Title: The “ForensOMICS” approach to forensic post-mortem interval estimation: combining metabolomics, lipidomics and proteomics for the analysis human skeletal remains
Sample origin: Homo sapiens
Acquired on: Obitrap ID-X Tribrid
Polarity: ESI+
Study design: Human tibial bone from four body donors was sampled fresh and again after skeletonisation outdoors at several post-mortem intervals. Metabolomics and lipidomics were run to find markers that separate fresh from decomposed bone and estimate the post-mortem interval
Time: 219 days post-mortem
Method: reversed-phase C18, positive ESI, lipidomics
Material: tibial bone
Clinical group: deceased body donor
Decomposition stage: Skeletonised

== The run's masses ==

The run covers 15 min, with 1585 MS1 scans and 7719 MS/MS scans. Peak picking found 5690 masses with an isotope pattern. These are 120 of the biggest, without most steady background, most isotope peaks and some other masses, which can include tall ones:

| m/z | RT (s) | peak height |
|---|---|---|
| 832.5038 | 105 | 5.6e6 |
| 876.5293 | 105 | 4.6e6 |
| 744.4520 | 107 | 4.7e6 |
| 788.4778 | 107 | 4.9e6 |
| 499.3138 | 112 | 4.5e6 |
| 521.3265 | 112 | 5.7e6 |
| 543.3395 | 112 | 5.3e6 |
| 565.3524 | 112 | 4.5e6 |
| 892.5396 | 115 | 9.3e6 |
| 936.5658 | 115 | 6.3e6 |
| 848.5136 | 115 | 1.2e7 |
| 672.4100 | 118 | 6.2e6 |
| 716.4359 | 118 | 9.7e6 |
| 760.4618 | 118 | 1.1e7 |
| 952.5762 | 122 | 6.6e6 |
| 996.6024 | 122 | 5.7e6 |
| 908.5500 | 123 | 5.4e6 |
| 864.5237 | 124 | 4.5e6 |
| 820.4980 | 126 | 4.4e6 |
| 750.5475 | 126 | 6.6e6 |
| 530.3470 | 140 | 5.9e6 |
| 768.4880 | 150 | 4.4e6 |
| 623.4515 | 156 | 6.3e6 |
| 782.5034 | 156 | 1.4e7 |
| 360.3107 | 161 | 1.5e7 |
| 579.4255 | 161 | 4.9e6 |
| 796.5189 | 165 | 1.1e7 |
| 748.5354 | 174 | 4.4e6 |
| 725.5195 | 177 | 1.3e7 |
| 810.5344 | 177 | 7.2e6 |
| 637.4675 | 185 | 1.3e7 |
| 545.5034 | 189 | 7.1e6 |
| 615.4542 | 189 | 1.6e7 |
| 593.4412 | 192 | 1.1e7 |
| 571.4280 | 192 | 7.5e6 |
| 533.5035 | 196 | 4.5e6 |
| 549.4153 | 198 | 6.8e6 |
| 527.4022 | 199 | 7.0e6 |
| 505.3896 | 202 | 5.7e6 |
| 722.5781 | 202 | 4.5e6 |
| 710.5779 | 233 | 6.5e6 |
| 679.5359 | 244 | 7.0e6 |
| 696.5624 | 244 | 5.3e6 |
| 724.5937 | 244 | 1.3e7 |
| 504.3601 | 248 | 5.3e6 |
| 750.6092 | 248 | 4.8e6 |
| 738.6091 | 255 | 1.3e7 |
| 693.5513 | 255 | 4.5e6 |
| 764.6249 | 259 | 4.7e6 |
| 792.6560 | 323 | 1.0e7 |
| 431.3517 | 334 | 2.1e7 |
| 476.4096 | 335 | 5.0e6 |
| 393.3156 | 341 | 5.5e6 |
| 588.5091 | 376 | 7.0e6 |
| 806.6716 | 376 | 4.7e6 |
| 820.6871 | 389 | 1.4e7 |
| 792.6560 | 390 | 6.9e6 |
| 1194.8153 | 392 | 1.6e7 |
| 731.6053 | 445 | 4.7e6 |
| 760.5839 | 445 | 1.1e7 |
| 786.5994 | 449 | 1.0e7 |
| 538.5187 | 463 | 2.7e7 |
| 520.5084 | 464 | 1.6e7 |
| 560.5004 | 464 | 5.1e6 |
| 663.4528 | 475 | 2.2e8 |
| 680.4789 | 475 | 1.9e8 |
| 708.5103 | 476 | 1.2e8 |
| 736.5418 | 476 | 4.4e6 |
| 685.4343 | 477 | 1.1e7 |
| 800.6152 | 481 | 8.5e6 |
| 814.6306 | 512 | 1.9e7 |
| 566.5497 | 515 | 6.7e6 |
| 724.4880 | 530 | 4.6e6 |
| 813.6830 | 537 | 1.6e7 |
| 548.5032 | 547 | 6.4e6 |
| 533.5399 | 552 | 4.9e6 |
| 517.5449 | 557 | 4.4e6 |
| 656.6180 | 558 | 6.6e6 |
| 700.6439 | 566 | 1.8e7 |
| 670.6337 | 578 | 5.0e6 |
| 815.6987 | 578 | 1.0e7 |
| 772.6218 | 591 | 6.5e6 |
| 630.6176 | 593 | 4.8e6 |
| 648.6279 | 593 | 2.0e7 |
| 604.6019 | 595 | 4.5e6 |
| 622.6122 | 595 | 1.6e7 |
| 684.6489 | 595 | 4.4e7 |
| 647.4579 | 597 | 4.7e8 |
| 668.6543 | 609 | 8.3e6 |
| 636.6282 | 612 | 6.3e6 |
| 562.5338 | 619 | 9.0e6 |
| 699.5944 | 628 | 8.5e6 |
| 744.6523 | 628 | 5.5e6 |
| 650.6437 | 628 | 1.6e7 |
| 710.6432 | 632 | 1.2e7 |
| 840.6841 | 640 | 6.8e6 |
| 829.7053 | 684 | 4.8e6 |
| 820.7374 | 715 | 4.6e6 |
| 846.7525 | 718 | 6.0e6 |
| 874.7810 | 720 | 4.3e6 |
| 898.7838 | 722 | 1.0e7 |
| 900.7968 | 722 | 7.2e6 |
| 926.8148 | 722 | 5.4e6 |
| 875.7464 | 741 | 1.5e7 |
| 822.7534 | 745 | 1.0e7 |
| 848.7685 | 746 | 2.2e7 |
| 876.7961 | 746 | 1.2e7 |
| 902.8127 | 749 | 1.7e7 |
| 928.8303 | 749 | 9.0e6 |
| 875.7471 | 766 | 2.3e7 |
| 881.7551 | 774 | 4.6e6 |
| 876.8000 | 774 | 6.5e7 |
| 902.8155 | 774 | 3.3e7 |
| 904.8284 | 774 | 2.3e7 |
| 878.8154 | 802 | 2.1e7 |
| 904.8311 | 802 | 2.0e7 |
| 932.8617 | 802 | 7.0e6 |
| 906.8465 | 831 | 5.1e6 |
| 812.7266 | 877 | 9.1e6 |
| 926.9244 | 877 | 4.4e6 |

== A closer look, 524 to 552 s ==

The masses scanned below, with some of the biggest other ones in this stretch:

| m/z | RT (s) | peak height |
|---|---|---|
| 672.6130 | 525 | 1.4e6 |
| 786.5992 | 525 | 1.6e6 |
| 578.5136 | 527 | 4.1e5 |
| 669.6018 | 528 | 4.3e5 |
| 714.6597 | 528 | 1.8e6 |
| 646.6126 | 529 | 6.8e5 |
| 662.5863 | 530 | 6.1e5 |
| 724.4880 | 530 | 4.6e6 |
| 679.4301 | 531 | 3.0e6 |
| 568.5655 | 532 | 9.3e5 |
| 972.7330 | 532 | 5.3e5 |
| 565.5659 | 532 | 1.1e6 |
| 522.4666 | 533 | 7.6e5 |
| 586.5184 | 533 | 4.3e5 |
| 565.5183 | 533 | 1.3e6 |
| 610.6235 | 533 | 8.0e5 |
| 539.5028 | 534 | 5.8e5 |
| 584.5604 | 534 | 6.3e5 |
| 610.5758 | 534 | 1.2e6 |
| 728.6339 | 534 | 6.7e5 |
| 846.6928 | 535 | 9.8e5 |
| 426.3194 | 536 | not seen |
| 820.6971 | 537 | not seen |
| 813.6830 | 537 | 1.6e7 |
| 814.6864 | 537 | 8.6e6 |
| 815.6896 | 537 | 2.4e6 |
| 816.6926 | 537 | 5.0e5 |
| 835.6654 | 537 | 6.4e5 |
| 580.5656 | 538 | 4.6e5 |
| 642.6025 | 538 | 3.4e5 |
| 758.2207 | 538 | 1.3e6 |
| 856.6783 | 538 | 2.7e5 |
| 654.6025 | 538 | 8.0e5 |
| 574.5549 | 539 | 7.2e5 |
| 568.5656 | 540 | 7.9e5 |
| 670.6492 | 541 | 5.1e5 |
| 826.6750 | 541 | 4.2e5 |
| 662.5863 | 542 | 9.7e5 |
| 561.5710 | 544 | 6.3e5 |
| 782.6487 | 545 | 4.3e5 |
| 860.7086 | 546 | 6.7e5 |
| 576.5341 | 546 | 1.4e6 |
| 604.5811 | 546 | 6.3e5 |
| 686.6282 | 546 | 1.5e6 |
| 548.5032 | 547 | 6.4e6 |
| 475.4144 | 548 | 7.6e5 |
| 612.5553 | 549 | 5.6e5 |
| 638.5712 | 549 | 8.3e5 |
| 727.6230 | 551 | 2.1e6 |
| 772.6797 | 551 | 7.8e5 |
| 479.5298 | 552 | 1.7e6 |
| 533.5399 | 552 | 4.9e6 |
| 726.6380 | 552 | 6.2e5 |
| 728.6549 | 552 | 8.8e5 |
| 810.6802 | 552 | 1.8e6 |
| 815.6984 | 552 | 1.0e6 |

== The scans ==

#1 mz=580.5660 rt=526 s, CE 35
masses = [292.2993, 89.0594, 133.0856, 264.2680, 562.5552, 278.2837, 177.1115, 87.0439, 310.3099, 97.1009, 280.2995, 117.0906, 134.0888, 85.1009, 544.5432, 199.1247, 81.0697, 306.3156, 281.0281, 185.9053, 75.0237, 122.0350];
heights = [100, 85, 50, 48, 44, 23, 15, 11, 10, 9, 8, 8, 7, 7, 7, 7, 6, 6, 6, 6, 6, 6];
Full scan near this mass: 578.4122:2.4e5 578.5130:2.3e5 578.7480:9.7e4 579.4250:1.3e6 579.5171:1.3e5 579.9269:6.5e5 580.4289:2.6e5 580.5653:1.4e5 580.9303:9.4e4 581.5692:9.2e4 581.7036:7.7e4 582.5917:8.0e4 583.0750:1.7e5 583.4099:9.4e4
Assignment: Tentatively the lipid Cer 37:1;O2 (C37H73NO3, [M+H]+). Estimated probability 0.57. The spectrum may be mixed.
Peaks:
  81.0697 = C6H9+
  85.1009 = C6H13+
  87.0439 = C4H7O2+
  97.1009 = C7H13+
  117.0906 = C6H13O2+
  264.2680 = C18H34N+
  278.2837 = C19H36N+
  280.2995 = C19H38N+
  292.2993 = C20H38N+
  306.3156 = C21H40N+
  310.3099 = C20H40NO+
  544.5432 = C37H70NO+
  562.5552 = C37H72NO2+

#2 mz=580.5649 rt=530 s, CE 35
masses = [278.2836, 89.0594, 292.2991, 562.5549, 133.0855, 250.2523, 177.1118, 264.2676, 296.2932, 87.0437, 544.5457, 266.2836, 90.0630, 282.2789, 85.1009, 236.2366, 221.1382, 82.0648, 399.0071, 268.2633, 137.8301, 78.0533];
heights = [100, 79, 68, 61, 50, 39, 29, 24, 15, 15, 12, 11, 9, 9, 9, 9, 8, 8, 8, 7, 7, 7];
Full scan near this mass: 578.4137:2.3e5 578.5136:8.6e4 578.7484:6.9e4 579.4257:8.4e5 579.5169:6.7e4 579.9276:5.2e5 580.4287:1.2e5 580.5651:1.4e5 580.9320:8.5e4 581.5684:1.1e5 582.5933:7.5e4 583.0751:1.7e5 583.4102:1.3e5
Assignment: Likely formula C37H73NO3 ([M+H]+, ion C37H74NO3+). Estimated probability 0.96.
Peaks:
  82.0648 = C5H8N+
  85.1009 = C6H13+
  87.0437 = C4H7O2+
  236.2366 = C16H30N+
  250.2523 = C17H32N+
  264.2676 = C18H34N+
  266.2836 = C18H36N+
  268.2633 = C17H34NO+
  278.2836 = C19H36N+
  282.2789 = C18H36NO+
  292.2991 = C20H38N+
  296.2932 = C19H38NO+
  562.5549 = C37H72NO2+

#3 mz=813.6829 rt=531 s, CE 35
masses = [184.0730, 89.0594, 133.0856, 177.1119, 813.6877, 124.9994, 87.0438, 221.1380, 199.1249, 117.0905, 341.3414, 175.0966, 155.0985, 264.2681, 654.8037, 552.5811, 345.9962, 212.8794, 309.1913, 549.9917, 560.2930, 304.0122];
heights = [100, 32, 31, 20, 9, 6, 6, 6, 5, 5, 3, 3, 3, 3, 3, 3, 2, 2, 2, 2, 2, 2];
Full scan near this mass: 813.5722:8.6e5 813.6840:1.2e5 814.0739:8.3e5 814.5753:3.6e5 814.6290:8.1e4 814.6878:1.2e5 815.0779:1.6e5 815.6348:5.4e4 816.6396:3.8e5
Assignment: [M+H]+ of SM 42:2;O2, C47H93N2O6P. Estimated probability 0.95.
Peaks:
  87.0438 = C4H7O2+
  117.0905 = C6H13O2+
  124.9994 = C2H6O4P+
  184.0730 = C5H15NO4P+
  813.6877 = precursor

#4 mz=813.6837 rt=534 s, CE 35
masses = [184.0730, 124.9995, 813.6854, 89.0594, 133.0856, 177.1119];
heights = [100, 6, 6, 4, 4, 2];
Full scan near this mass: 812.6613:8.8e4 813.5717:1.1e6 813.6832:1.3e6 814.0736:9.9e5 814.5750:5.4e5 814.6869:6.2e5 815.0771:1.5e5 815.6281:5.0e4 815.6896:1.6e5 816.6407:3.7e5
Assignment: Likely formula C47H93N2O6P ([M+H]+, ion C47H94N2O6P+). Estimated probability 0.94.
Peaks:
  124.9995 = C2H6O4P+
  184.0730 = C5H15NO4P+
  813.6854 = precursor

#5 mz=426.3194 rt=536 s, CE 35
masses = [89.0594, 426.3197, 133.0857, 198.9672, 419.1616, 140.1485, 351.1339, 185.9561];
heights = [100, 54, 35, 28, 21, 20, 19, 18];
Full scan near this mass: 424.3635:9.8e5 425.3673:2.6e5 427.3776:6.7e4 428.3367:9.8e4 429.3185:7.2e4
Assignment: Best ion formula, uncertain: C24H44NO5+. A better scan would help confirm this. Estimated probability 0.82.

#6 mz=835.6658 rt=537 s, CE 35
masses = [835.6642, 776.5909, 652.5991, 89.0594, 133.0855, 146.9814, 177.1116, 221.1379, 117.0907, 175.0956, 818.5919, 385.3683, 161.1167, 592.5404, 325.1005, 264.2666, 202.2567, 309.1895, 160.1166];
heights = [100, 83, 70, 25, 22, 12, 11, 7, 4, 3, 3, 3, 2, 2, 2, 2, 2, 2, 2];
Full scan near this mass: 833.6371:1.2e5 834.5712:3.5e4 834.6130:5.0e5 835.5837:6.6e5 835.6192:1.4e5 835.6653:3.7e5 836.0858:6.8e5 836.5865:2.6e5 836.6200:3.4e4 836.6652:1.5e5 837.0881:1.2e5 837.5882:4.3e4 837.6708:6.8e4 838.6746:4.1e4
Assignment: Elutes with scan 3, and together they fit one molecule, C47H93N2O6P, as [M+H]+ there and [M+Na]+ here. [M+Na]+ of SM 42:2;O2, C47H93N2O6P. Estimated probability 0.96.
Peaks:
  117.0907 = C6H13O2+
  146.9814 = C2H5NaO4P+
  776.5909 = C44H84NNaO6P+
  835.6642 = precursor

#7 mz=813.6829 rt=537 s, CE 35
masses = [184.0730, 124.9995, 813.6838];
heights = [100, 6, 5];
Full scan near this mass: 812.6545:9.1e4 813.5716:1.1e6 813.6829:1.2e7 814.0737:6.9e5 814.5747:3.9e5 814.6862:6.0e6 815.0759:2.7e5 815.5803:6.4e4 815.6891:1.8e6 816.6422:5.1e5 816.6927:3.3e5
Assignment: Likely the lipid SM 42:2;O2 (C47H93N2O6P, [M+H]+). Estimated probability 0.86.
Peaks:
  124.9995 = C2H6O4P+
  184.0730 = C5H15NO4P+
  813.6838 = precursor

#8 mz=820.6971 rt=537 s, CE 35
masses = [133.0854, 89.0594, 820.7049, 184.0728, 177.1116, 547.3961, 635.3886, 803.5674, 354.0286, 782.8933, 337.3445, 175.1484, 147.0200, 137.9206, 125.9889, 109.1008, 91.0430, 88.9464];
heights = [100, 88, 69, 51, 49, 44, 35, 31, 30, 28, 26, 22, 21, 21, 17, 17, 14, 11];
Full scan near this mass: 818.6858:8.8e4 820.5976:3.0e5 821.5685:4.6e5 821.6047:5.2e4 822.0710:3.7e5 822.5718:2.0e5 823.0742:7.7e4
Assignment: By mass alone: 109.1008 C8H13+, 89.0594 C4H9O2+. Commonly read as 89.0594 (polyethylene glycol unit), though other structures fit. Formula: undetermined. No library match.

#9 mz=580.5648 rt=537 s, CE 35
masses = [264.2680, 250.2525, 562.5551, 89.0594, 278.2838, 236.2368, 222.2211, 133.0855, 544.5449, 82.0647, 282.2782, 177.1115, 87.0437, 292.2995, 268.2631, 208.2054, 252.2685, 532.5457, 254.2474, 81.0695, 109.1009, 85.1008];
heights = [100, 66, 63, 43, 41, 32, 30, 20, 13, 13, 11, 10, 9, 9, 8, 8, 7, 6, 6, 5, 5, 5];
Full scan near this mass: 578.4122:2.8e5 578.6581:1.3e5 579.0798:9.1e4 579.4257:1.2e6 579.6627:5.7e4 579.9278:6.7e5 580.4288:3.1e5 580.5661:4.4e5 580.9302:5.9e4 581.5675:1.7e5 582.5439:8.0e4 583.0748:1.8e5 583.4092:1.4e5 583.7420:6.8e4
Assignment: Likely formula C37H73NO3 ([M+H]+, ion C37H74NO3+). Estimated probability 0.99.
Peaks:
  81.0695 = C6H9+
  82.0647 = C5H8N+
  85.1008 = C6H13+
  87.0437 = C4H7O2+
  109.1009 = C8H13+
  208.2054 = C14H26N+
  222.2211 = C15H28N+
  236.2368 = C16H30N+
  250.2525 = C17H32N+
  252.2685 = C17H34N+
  254.2474 = C16H32NO+
  264.2680 = C18H34N+
  268.2631 = C17H34NO+
  278.2838 = C19H36N+
  282.2782 = C18H36NO+
  292.2995 = C20H38N+
  544.5449 = C37H70NO+
  562.5551 = C37H72NO2+

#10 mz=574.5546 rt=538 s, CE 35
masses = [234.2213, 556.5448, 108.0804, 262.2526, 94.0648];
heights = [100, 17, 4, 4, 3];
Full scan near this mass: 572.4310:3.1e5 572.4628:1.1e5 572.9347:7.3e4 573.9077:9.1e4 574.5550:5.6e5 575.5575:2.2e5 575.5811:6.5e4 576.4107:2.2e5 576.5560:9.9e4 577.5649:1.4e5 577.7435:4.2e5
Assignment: Composition C38H72NO2+; not identified further. Estimated probability 0.99.
Peaks:
  108.0804 = C7H10N+
  234.2213 = C16H28N+
  262.2526 = C18H32N+
  556.5448 = C38H70NO+

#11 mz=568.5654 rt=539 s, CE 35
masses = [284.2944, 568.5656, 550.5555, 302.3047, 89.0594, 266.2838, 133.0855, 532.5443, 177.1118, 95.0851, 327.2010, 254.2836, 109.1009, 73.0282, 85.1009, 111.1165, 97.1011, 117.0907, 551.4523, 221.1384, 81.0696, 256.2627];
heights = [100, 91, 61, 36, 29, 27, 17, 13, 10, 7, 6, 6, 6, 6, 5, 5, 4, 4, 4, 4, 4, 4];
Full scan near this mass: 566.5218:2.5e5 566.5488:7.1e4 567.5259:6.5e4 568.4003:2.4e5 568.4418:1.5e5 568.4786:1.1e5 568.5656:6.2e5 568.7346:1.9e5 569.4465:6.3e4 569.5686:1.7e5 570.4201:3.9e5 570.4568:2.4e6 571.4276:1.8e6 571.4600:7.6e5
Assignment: Level 3: C36H73NO3 | [M+H]+ | Cer 36:0;O2 or isomer.
Peaks:
  95.0851 = C7H11+
  97.1011 = C7H13+
  109.1009 = C8H13+
  111.1165 = C8H15+
  254.2836 = C17H36N+
  256.2627 = C16H34NO+
  266.2838 = C18H36N+
  284.2944 = C18H38NO+
  302.3047 = C18H40NO2+
  532.5443 = C36H70NO+
  550.5555 = C36H72NO2+
  568.5656 = precursor

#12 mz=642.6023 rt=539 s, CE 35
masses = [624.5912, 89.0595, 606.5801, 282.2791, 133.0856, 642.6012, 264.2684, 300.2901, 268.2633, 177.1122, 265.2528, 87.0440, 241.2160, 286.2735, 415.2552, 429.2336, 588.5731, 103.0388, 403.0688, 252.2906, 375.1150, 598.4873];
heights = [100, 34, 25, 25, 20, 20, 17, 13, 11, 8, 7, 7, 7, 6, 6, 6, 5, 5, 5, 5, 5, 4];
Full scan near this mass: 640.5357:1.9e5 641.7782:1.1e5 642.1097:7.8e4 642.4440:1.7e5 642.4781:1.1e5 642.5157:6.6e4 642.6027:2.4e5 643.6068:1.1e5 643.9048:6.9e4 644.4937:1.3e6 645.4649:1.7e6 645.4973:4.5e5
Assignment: Likely the lipid Cer 39:0;O4 (C39H79NO5, [M+H]+). Estimated probability 0.83. The spectrum may be mixed.
Peaks:
  87.0440 = C4H7O2+
  103.0388 = C4H7O3+
  241.2160 = C15H29O2+
  264.2684 = C18H34N+
  268.2633 = C17H34NO+
  282.2791 = C18H36NO+
  286.2735 = C17H36NO2+
  606.5801 = C39H76NO3+
  624.5912 = C39H78NO4+
  642.6012 = precursor

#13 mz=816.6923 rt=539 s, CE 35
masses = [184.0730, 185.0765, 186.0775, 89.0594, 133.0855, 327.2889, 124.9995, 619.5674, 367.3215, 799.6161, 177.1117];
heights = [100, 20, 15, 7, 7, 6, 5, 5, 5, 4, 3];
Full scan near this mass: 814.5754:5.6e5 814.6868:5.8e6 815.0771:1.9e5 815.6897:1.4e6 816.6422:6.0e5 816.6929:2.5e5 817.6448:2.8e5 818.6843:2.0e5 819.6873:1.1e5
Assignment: Best ion formula, uncertain: C46H95N3O6P+. Another ion of the same compound would help confirm this. Estimated probability 0.72. The spectrum may be mixed.
Peaks:
  124.9995 = C2H6O4P+
  184.0730 = C5H15NO4P+
  327.2889 = C20H39O3+

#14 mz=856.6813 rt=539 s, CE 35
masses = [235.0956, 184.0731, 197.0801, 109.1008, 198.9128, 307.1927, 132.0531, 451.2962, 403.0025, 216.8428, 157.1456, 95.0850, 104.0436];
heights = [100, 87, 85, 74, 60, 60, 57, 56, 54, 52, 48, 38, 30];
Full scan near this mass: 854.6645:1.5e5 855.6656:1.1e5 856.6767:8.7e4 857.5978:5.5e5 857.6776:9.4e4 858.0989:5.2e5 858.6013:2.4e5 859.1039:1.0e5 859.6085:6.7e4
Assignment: The ion is best explained as C49H95NO8P+.
Peaks:
  95.0850 = C7H11+
  109.1008 = C8H13+
  184.0731 = C5H15NO4P+
  197.0801 = C10H13O4+
  235.0956 = C13H15O4+
  307.1927 = C21H25NO+•
  451.2962 = C26H44O4P+

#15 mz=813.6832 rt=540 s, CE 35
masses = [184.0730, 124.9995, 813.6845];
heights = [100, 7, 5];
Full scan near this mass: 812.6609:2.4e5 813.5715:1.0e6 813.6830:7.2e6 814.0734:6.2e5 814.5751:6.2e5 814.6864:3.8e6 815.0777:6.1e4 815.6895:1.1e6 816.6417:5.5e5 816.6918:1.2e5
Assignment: Likely formula C47H93N2O6P ([M+H]+, ion C47H94N2O6P+). Estimated probability 0.96. Likely class: Sphingolipids.
Peaks:
  124.9995 = C2H6O4P+
  184.0730 = C5H15NO4P+
  813.6845 = precursor

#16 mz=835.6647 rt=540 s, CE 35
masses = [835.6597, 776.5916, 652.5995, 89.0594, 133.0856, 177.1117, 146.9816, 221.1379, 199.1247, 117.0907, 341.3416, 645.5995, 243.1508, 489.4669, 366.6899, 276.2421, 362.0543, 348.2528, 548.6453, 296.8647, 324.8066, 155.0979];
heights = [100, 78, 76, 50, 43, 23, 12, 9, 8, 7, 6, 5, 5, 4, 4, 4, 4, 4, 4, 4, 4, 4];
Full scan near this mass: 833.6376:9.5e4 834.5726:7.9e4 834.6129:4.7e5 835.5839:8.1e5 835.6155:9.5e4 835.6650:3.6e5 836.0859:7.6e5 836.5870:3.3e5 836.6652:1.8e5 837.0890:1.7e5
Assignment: Appears at about the same time as scan 3, and together they fit one molecule, C47H93N2O6P, as [M+H]+ there and [M+Na]+ here. [M+Na]+ of SM 42:2;O2, C47H93N2O6P. Estimated probability 0.94.
Peaks:
  117.0907 = C6H13O2+
  146.9816 = C2H5NaO4P+
  341.3416 = C22H45O2+
  348.2528 = C21H34NO3+
  489.4669 = C33H61O2+
  776.5916 = C44H84NNaO6P+
  835.6597 = precursor

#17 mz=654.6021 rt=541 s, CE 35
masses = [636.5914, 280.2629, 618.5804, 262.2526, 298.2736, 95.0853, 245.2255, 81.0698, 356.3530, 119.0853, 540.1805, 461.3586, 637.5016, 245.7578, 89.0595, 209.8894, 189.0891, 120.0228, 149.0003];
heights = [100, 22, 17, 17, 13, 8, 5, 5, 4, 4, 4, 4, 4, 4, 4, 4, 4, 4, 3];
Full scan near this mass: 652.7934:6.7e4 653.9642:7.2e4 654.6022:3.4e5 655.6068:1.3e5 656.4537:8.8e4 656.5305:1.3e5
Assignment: Tentatively the lipid Cer 40:1;O4 (C40H79NO5, [M+H]+). Estimated probability 0.65.
Peaks:
  81.0698 = C6H9+
  95.0853 = C7H11+
  119.0853 = C9H11+
  245.2255 = C18H29+
  262.2526 = C18H32N+
  280.2629 = C18H34NO+
  298.2736 = C18H36NO2+
  618.5804 = C40H76NO3+
  636.5914 = C40H78NO4+

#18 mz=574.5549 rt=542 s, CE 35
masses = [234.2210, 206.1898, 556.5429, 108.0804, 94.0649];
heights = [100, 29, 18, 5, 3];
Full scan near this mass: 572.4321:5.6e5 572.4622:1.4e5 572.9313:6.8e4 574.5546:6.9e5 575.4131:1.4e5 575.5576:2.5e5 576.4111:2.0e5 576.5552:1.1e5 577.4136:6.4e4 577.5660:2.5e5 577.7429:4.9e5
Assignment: Composition C38H72NO2+; not identified further. Estimated probability 0.99.
Peaks:
  108.0804 = C7H10N+
  206.1898 = C14H24N+
  234.2210 = C16H28N+
  556.5429 = C38H70NO+

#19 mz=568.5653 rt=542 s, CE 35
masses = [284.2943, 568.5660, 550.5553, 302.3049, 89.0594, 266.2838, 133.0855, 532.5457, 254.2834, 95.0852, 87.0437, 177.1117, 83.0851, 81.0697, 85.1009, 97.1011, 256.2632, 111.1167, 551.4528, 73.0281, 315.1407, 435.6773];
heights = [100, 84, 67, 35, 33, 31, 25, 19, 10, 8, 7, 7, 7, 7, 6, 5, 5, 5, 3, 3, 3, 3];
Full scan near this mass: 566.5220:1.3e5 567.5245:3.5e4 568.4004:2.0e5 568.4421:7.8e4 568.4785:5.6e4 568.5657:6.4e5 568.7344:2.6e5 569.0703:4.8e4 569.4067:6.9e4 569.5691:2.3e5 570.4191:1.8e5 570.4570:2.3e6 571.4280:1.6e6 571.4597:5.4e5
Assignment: C36H73NO3, [M+H]+: Cer 36:0;O2 or an isomer (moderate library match).
Peaks:
  95.0852 = C7H11+
  97.1011 = C7H13+
  111.1167 = C8H15+
  254.2834 = C17H36N+
  256.2632 = C16H34NO+
  266.2838 = C18H36N+
  284.2943 = C18H38NO+
  302.3049 = C18H40NO2+
  550.5553 = C36H72NO2+
  568.5660 = precursor

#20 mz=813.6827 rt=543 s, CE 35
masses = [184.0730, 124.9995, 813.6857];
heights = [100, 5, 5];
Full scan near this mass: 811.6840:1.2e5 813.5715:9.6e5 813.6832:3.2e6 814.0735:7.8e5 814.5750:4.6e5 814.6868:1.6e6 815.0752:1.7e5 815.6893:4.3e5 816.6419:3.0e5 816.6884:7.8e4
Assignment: Fragments are those of a sphingomyelin. Mass fits SM 42:2;O2, C47H93N2O6P, as [M+H]+.
Peaks:
  124.9995 = C2H6O4P+
  184.0730 = C5H15NO4P+
  813.6857 = precursor

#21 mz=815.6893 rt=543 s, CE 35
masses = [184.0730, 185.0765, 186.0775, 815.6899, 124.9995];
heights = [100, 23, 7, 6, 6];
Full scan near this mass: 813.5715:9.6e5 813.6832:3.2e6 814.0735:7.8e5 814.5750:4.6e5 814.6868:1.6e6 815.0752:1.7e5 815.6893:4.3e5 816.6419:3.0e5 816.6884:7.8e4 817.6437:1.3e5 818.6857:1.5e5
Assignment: Likely the lipid SM 42:2;O2 (C47H93N2O6P, [M+H]+). The selected precursor is its M+2 isotope peak. Estimated probability 0.86.

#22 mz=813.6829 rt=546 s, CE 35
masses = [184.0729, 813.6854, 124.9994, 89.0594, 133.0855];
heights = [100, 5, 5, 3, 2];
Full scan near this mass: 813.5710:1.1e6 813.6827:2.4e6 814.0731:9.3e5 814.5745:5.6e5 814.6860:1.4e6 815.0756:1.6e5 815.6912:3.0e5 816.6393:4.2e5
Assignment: sphingomyelin; SM 42:2;O2; C47H93N2O6P; [M+H]+. Sum composition; the individual chains are not resolved.
Peaks:
  124.9994 = C2H6O4P+
  184.0729 = C5H15NO4P+
  813.6854 = precursor

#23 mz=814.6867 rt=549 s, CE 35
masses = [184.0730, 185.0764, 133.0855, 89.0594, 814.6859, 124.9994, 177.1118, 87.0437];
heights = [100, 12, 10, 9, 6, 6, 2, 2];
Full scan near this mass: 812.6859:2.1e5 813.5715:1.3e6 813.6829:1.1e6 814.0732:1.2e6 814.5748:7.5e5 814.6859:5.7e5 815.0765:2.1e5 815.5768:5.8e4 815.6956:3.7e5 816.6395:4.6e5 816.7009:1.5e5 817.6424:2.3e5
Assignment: Likely the lipid SM 42:2;O2 (C47H93N2O6P, [M+H]+). The selected precursor is its M+1 isotope peak. Estimated probability 0.85. The spectrum may be mixed.

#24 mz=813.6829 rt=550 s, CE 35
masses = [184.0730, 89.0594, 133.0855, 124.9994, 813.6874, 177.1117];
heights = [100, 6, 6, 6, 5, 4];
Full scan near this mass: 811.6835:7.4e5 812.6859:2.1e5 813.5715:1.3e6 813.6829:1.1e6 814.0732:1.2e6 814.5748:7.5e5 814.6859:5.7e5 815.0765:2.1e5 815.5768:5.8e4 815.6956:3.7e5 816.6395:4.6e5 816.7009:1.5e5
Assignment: [M+H]+ of SM 42:2;O2, C47H93N2O6P. Estimated probability 0.98.
Peaks:
  124.9994 = C2H6O4P+
  184.0730 = C5H15NO4P+
  813.6874 = precursor

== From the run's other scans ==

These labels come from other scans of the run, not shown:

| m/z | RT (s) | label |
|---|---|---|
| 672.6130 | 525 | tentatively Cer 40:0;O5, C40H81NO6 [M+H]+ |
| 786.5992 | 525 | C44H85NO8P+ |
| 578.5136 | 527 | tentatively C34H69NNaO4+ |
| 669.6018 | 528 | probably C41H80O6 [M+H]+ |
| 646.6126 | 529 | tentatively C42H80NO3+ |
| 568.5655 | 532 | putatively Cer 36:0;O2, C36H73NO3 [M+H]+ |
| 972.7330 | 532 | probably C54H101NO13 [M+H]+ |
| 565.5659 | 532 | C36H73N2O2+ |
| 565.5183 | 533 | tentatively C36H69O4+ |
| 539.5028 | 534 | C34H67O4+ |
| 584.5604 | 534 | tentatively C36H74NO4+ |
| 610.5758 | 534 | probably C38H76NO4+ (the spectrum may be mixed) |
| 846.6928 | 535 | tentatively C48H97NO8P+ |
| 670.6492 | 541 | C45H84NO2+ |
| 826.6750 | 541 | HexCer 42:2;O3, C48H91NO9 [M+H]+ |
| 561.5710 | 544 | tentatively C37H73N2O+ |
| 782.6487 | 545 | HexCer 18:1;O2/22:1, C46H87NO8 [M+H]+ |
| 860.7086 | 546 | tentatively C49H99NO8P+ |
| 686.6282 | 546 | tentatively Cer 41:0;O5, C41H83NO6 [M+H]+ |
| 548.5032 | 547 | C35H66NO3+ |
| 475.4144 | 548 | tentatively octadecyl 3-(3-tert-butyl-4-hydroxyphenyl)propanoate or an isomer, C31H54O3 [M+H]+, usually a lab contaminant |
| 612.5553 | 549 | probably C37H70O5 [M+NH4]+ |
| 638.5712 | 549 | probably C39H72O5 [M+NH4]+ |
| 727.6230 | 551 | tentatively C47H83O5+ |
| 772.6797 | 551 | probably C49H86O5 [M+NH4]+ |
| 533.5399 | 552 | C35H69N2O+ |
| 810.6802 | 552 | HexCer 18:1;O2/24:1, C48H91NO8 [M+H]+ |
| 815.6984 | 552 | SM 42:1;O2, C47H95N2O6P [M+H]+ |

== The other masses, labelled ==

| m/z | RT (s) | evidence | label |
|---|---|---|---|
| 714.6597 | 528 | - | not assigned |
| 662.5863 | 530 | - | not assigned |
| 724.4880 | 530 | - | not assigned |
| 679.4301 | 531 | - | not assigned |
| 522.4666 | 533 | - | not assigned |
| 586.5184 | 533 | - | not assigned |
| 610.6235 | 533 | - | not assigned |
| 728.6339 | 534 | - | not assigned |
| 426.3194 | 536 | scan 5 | tentatively C24H44NO5+ (not in the survey scan, so doubtful) |
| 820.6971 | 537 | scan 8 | not assigned |
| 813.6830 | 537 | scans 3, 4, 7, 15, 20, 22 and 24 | SM 42:2;O2, C47H93N2O6P [M+H]+ |
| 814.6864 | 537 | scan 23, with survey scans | probably an isotope peak of 813.6830 |
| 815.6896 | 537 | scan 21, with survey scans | probably an isotope peak of 813.6830 |
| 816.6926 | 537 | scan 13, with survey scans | probably an isotope peak of 813.6830, and not the ion that its scan alone suggests |
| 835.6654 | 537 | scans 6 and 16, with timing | probably [M+Na]+ of the molecule that gives 813.6830 (SM 42:2;O2) |
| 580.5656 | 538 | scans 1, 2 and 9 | tentatively Cer 37:1;O2, C37H73NO3 [M+H]+ (the spectrum may be mixed) |
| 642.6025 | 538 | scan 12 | likely Cer 39:0;O4, C39H79NO5 [M+H]+ (the spectrum may be mixed) |
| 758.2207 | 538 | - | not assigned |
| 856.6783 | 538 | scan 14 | C49H95NO8P+ |
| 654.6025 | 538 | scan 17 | tentatively Cer 40:1;O4, C40H79NO5 [M+H]+ |
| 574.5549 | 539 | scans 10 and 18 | C38H72NO2+ |
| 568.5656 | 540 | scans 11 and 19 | tentatively Cer 36:0;O2 or an isomer, C36H73NO3 [M+H]+ |
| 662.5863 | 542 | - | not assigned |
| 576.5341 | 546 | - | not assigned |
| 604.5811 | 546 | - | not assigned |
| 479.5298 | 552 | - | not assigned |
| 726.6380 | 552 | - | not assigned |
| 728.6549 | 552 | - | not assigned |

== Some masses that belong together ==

- At 537 s, 2 masses probably come from one molecule, SM 42:2;O2 (C47H93N2O6P): 813.6830 [M+H]+ and 835.6654 [M+Na]+.